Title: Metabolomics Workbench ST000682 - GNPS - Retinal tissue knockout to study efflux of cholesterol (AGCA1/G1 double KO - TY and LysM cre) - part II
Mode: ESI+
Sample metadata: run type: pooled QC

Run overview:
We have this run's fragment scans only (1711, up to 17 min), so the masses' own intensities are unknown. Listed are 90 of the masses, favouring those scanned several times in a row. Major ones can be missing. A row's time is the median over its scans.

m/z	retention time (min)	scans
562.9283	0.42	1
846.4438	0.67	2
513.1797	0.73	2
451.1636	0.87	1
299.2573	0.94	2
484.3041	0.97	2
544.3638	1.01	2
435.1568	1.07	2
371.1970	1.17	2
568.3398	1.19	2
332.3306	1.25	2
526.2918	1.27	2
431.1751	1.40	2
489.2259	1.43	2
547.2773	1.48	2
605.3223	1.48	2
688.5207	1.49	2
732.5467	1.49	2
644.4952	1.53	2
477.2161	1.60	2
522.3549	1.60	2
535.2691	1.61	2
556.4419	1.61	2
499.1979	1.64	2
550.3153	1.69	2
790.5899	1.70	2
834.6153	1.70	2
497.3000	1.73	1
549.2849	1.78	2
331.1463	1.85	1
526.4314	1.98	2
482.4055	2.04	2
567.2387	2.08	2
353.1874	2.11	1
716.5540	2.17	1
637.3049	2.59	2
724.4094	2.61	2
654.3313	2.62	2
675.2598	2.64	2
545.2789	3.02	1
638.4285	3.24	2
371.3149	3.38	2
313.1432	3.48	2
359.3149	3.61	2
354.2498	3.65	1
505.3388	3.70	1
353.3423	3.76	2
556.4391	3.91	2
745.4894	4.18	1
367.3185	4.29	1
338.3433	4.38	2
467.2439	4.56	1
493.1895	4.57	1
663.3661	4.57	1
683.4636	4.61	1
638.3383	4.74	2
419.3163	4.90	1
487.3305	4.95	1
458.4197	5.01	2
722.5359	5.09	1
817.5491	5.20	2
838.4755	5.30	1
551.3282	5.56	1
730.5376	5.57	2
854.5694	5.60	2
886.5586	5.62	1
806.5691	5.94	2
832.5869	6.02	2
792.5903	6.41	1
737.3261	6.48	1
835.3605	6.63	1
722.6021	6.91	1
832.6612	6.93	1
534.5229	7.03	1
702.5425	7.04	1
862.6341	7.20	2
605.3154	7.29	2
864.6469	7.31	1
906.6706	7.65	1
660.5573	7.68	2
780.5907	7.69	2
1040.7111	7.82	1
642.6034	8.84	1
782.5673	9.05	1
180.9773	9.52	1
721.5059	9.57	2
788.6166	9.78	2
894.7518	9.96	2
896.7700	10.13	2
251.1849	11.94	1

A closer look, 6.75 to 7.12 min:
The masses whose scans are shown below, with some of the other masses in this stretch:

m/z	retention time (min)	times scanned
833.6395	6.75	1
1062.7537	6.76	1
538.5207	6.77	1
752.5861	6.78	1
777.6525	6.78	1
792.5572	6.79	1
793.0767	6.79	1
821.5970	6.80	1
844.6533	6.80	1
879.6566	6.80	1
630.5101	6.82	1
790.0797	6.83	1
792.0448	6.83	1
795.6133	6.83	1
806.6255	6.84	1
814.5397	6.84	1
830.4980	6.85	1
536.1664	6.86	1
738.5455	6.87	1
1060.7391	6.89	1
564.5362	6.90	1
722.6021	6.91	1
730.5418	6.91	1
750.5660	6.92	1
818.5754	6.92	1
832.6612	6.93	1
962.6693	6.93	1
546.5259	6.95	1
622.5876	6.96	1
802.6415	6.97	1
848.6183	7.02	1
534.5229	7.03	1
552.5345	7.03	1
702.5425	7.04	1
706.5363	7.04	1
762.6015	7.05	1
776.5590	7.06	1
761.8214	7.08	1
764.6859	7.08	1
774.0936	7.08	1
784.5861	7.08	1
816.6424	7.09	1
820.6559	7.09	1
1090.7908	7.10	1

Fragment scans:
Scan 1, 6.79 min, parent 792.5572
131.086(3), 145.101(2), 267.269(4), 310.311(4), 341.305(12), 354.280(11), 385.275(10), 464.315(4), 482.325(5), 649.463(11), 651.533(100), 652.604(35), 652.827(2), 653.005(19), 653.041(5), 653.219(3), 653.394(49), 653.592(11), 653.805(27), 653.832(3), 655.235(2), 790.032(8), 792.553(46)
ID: Fragments are those of a phosphatidylethanolamine. Mass fits PE 40:6, C45H78NO8P, as [M+H]+.
Peak assignments: 792.553 C45H79NO8P+ (precursor); 653.592 C44H77O3+ (CH2NO5P lost); 652.604 C44H78NO2+ (CHO6P lost); 649.463 C38H66O6P+ (C7H13NO2 lost); 464.315 C23H47NO6P+; 385.275 C25H37O3+; 341.305 C21H41O3+; 267.269 C18H35O+

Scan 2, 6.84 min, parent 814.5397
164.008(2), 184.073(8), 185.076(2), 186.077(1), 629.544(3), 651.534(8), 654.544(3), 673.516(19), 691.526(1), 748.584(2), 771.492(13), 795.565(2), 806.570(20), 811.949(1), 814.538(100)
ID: Appears at about the same time as scan 1, and together they fit one molecule, C45H78NO8P, as [M+H]+ there and [M+Na]+ here. The ion is then C45H78NNaO8P+.

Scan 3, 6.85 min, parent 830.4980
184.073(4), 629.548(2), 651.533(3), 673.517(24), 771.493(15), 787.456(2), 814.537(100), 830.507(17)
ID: Best ion formula, uncertain: C46H73NO10P+. Much of the strong signal is not assigned to this ion.

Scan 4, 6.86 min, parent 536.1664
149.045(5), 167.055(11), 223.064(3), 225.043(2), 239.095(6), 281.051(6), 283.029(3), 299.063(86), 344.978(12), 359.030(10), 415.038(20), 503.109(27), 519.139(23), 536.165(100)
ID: Likely siloxane background ion. (p = 0.95)

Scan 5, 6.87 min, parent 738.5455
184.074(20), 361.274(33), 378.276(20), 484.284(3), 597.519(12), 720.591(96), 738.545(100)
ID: Best ion formula, uncertain: C42H77NO7P+. A better scan would help confirm this.

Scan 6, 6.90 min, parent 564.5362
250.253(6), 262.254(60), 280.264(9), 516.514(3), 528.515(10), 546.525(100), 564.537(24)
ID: Ion formula C36H70NO3+; adduct and structure open. (p = 1.00).
Peak assignments: 564.537 C36H70NO3+ (precursor); 546.525 C36H68NO2+ (H2O lost); 528.515 C36H66NO+ (2 H2O lost); 280.264 C18H34NO+; 262.254 C18H32N+; 250.253 C17H32N+

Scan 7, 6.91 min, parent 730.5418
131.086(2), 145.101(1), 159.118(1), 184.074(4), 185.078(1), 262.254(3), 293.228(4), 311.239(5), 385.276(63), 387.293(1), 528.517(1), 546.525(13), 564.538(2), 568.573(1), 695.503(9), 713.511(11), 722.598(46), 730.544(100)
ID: Ion formula C47H72NO5+; adduct and structure open. A better scan would help confirm this. (p = 0.92).
Peak assignments: 730.544 C47H72NO5+ (precursor); 713.511 C47H69O5+ (NH3 lost); 695.503 C47H67O4+ (H2O + NH3 lost); 385.276 C25H37O3+; 311.239 C22H31O+; 293.228 C22H29+; 262.254 C18H32N+

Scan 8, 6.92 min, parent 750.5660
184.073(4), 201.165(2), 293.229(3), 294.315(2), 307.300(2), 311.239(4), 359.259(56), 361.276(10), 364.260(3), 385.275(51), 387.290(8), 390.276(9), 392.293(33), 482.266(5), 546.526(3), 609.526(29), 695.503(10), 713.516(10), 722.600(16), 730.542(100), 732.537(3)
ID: Candidate ion formulas, none certain: C40H81NO9P+, score 0.63. If right, neutral C40H80NO9P, [M+H]+. Under C40H81NO9P+: fragment formulas: 390.276 C20H41NO4P+, 387.290 C25H39O3+, 385.275 C25H37O3+, 361.276 C23H37O3+, 359.259 C23H35O3+.

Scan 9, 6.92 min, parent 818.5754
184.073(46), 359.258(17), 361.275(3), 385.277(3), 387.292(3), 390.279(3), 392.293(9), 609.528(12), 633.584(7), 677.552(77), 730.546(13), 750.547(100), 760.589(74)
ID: Best ion formula, uncertain: C47H81NO8P+. A better scan would help confirm this. (p = 0.87).
Peak assignments: 750.547 C43H77NO7P+ (C4H4O lost); 730.546 C47H72NO5+; 677.552 C45H73O4+ (C2H8NO4P lost); 633.584 C41H77O4+ (C6H4NO4P lost); 359.258 C23H35O3+; 184.073 C5H15NO4P+

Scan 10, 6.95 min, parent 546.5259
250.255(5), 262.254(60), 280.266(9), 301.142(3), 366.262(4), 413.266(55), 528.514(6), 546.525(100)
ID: Ion formula C36H68NO2+; adduct and structure open. (p = 0.98).
Peak assignments: 546.525 C36H68NO2+ (precursor); 528.514 C36H66NO+ (H2O lost); 262.254 C18H32N+; 250.255 C17H32N+

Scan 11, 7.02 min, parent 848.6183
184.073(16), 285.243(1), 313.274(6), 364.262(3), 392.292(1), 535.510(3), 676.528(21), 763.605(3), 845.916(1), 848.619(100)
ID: Best ion formula, uncertain: C49H87NO8P+. (p = 0.74).
Peak assignments: 848.619 C49H87NO8P+ (precursor); 676.528 C37H75NO7P+ (C12H12O lost); 535.510 C35H67O3+; 313.274 C19H37O3+; 285.243 C17H33O3+; 184.073 C5H15NO4P+

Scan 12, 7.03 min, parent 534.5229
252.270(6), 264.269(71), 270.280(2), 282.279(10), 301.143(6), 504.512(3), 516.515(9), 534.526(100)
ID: Ion formula C35H68NO2+; adduct and structure open. (p = 1.00).
Peak assignments: 534.526 C35H68NO2+ (precursor); 516.515 C35H66NO+ (H2O lost); 504.512 C34H66NO+ (CH2O lost); 282.279 C18H36NO+; 264.269 C18H34N+; 252.270 C17H34N+

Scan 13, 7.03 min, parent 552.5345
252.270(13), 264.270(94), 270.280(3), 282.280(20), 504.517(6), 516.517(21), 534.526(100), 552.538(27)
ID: ceramide; Cer 18:1;O2/17:0; C35H69NO3; [M+H]+.
Peak assignments: 552.538 C35H70NO3+ (precursor); 534.526 C35H68NO2+ (H2O lost); 516.517 C35H66NO+ (2 H2O lost); 504.517 C34H66NO+ (CH4O2 lost); 282.280 C18H36NO+; 264.270 C18H34N+; 252.270 C17H34N+

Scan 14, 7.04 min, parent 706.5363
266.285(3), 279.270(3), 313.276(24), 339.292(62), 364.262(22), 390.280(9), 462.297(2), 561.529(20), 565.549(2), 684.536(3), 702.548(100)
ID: Best ion formula, uncertain: C45H72NO5+. A better scan would help confirm this. (p = 0.59).
Peak assignments: 561.529 C40H67N+•; 390.280 C27H36NO+; 339.292 C21H39O3+

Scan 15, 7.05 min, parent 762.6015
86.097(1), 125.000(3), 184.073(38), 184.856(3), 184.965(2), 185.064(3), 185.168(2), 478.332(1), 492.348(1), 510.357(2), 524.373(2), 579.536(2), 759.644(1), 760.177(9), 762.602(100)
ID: Level 3: PC 34:0 | C42H84NO8P | [M+H]+.
Peak assignments: 762.602 C42H85NO8P+ (precursor); 524.373 C26H55NO7P+; 510.357 C25H53NO7P+; 184.073 C5H15NO4P+; 125.000 C2H6O4P+

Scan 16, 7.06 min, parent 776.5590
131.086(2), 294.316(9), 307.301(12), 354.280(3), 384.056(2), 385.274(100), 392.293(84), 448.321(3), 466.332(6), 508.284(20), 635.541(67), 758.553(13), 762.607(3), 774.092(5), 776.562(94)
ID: A weak lead: PE O-40:7, C45H78NO7P, [M+H]+. (p = 0.51).
Peak assignments: 776.562 C45H79NO7P+ (precursor); 758.553 C45H77NO6P+ (H2O lost); 635.541 C43H71O3+ (C2H8NO4P lost); 508.284 C27H43NO6P+; 307.301 C21H39O+; 294.316 C20H40N+

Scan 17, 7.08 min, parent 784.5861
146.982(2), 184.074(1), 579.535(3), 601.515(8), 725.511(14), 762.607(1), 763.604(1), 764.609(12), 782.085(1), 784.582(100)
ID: Appears at about the same time as scan 15, and the two masses fit one molecule, C42H84NO8P, as [M+H]+ there and [M+Na]+ here. The ion is then C42H84NNaO8P+.
Peak assignments: 784.582 C42H84NNaO8P+ (precursor); 725.511 C39H75NaO8P+ (C3H9N lost); 146.982 C2H5NaO4P+

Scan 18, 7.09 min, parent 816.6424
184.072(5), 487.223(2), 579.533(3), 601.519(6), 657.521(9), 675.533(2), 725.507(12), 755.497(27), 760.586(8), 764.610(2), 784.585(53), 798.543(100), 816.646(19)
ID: Best ion formula, uncertain: C46H91NO8P+. A better scan would help confirm this. Much of the strong signal is not assigned to this ion.

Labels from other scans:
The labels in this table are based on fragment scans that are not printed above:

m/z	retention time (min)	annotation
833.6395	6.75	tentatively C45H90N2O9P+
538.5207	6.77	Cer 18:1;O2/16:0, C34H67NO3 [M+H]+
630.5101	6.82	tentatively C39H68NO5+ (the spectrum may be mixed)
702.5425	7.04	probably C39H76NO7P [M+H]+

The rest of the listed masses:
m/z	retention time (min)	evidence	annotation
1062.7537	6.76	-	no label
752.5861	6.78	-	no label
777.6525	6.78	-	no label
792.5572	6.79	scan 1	PE 40:6, C45H78NO8P [M+H]+
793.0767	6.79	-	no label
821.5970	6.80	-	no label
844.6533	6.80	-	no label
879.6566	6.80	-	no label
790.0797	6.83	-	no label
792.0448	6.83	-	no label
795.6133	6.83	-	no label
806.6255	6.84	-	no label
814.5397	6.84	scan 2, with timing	probably [M+Na]+ of the molecule that gives 792.5572 (PE 40:6)
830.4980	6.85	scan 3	tentatively C46H73NO10P+ (the spectrum may be mixed)
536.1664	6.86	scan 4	probably a siloxane background ion
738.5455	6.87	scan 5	tentatively C42H77NO7P+
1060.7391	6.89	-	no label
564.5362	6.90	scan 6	C36H70NO3+
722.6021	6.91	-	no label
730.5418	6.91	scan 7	probably C47H72NO5+
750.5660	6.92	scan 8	no label
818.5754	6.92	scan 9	tentatively C47H81NO8P+
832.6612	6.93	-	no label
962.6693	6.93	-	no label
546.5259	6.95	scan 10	C36H68NO2+
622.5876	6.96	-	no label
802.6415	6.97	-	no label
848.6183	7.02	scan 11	tentatively C49H87NO8P+
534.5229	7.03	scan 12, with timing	probably [M+H-H2O]+ of the molecule that gives 552.5345 (Cer 18:1;O2/17:0)
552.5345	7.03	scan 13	Cer 18:1;O2/17:0, C35H69NO3 [M+H]+
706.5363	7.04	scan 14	tentatively C45H72NO5+
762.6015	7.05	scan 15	PC 34:0, C42H84NO8P [M+H]+
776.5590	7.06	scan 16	tentatively PE O-40:7, C45H78NO7P [M+H]+
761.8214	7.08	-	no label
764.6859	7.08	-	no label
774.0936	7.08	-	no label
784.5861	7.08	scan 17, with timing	probably [M+Na]+ of the molecule that gives 762.6015 (PC 34:0)
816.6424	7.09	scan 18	tentatively C46H91NO8P+ (the spectrum may be mixed)
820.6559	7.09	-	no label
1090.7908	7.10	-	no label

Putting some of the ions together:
- At 6.79 min, 2 masses probably come from one molecule, PE 40:6 (C45H78NO8P): 792.5572 [M+H]+ and 814.5397 [M+Na]+.
- At 7.03 min, 2 masses probably come from one molecule, Cer 18:1;O2/17:0 (C35H69NO3): 552.5345 [M+H]+ and 534.5229 [M+H-H2O]+.
- At 7.05 min, 2 masses probably come from one molecule, PC 34:0 (C42H84NO8P): 762.6015 [M+H]+ and 784.5861 [M+Na]+.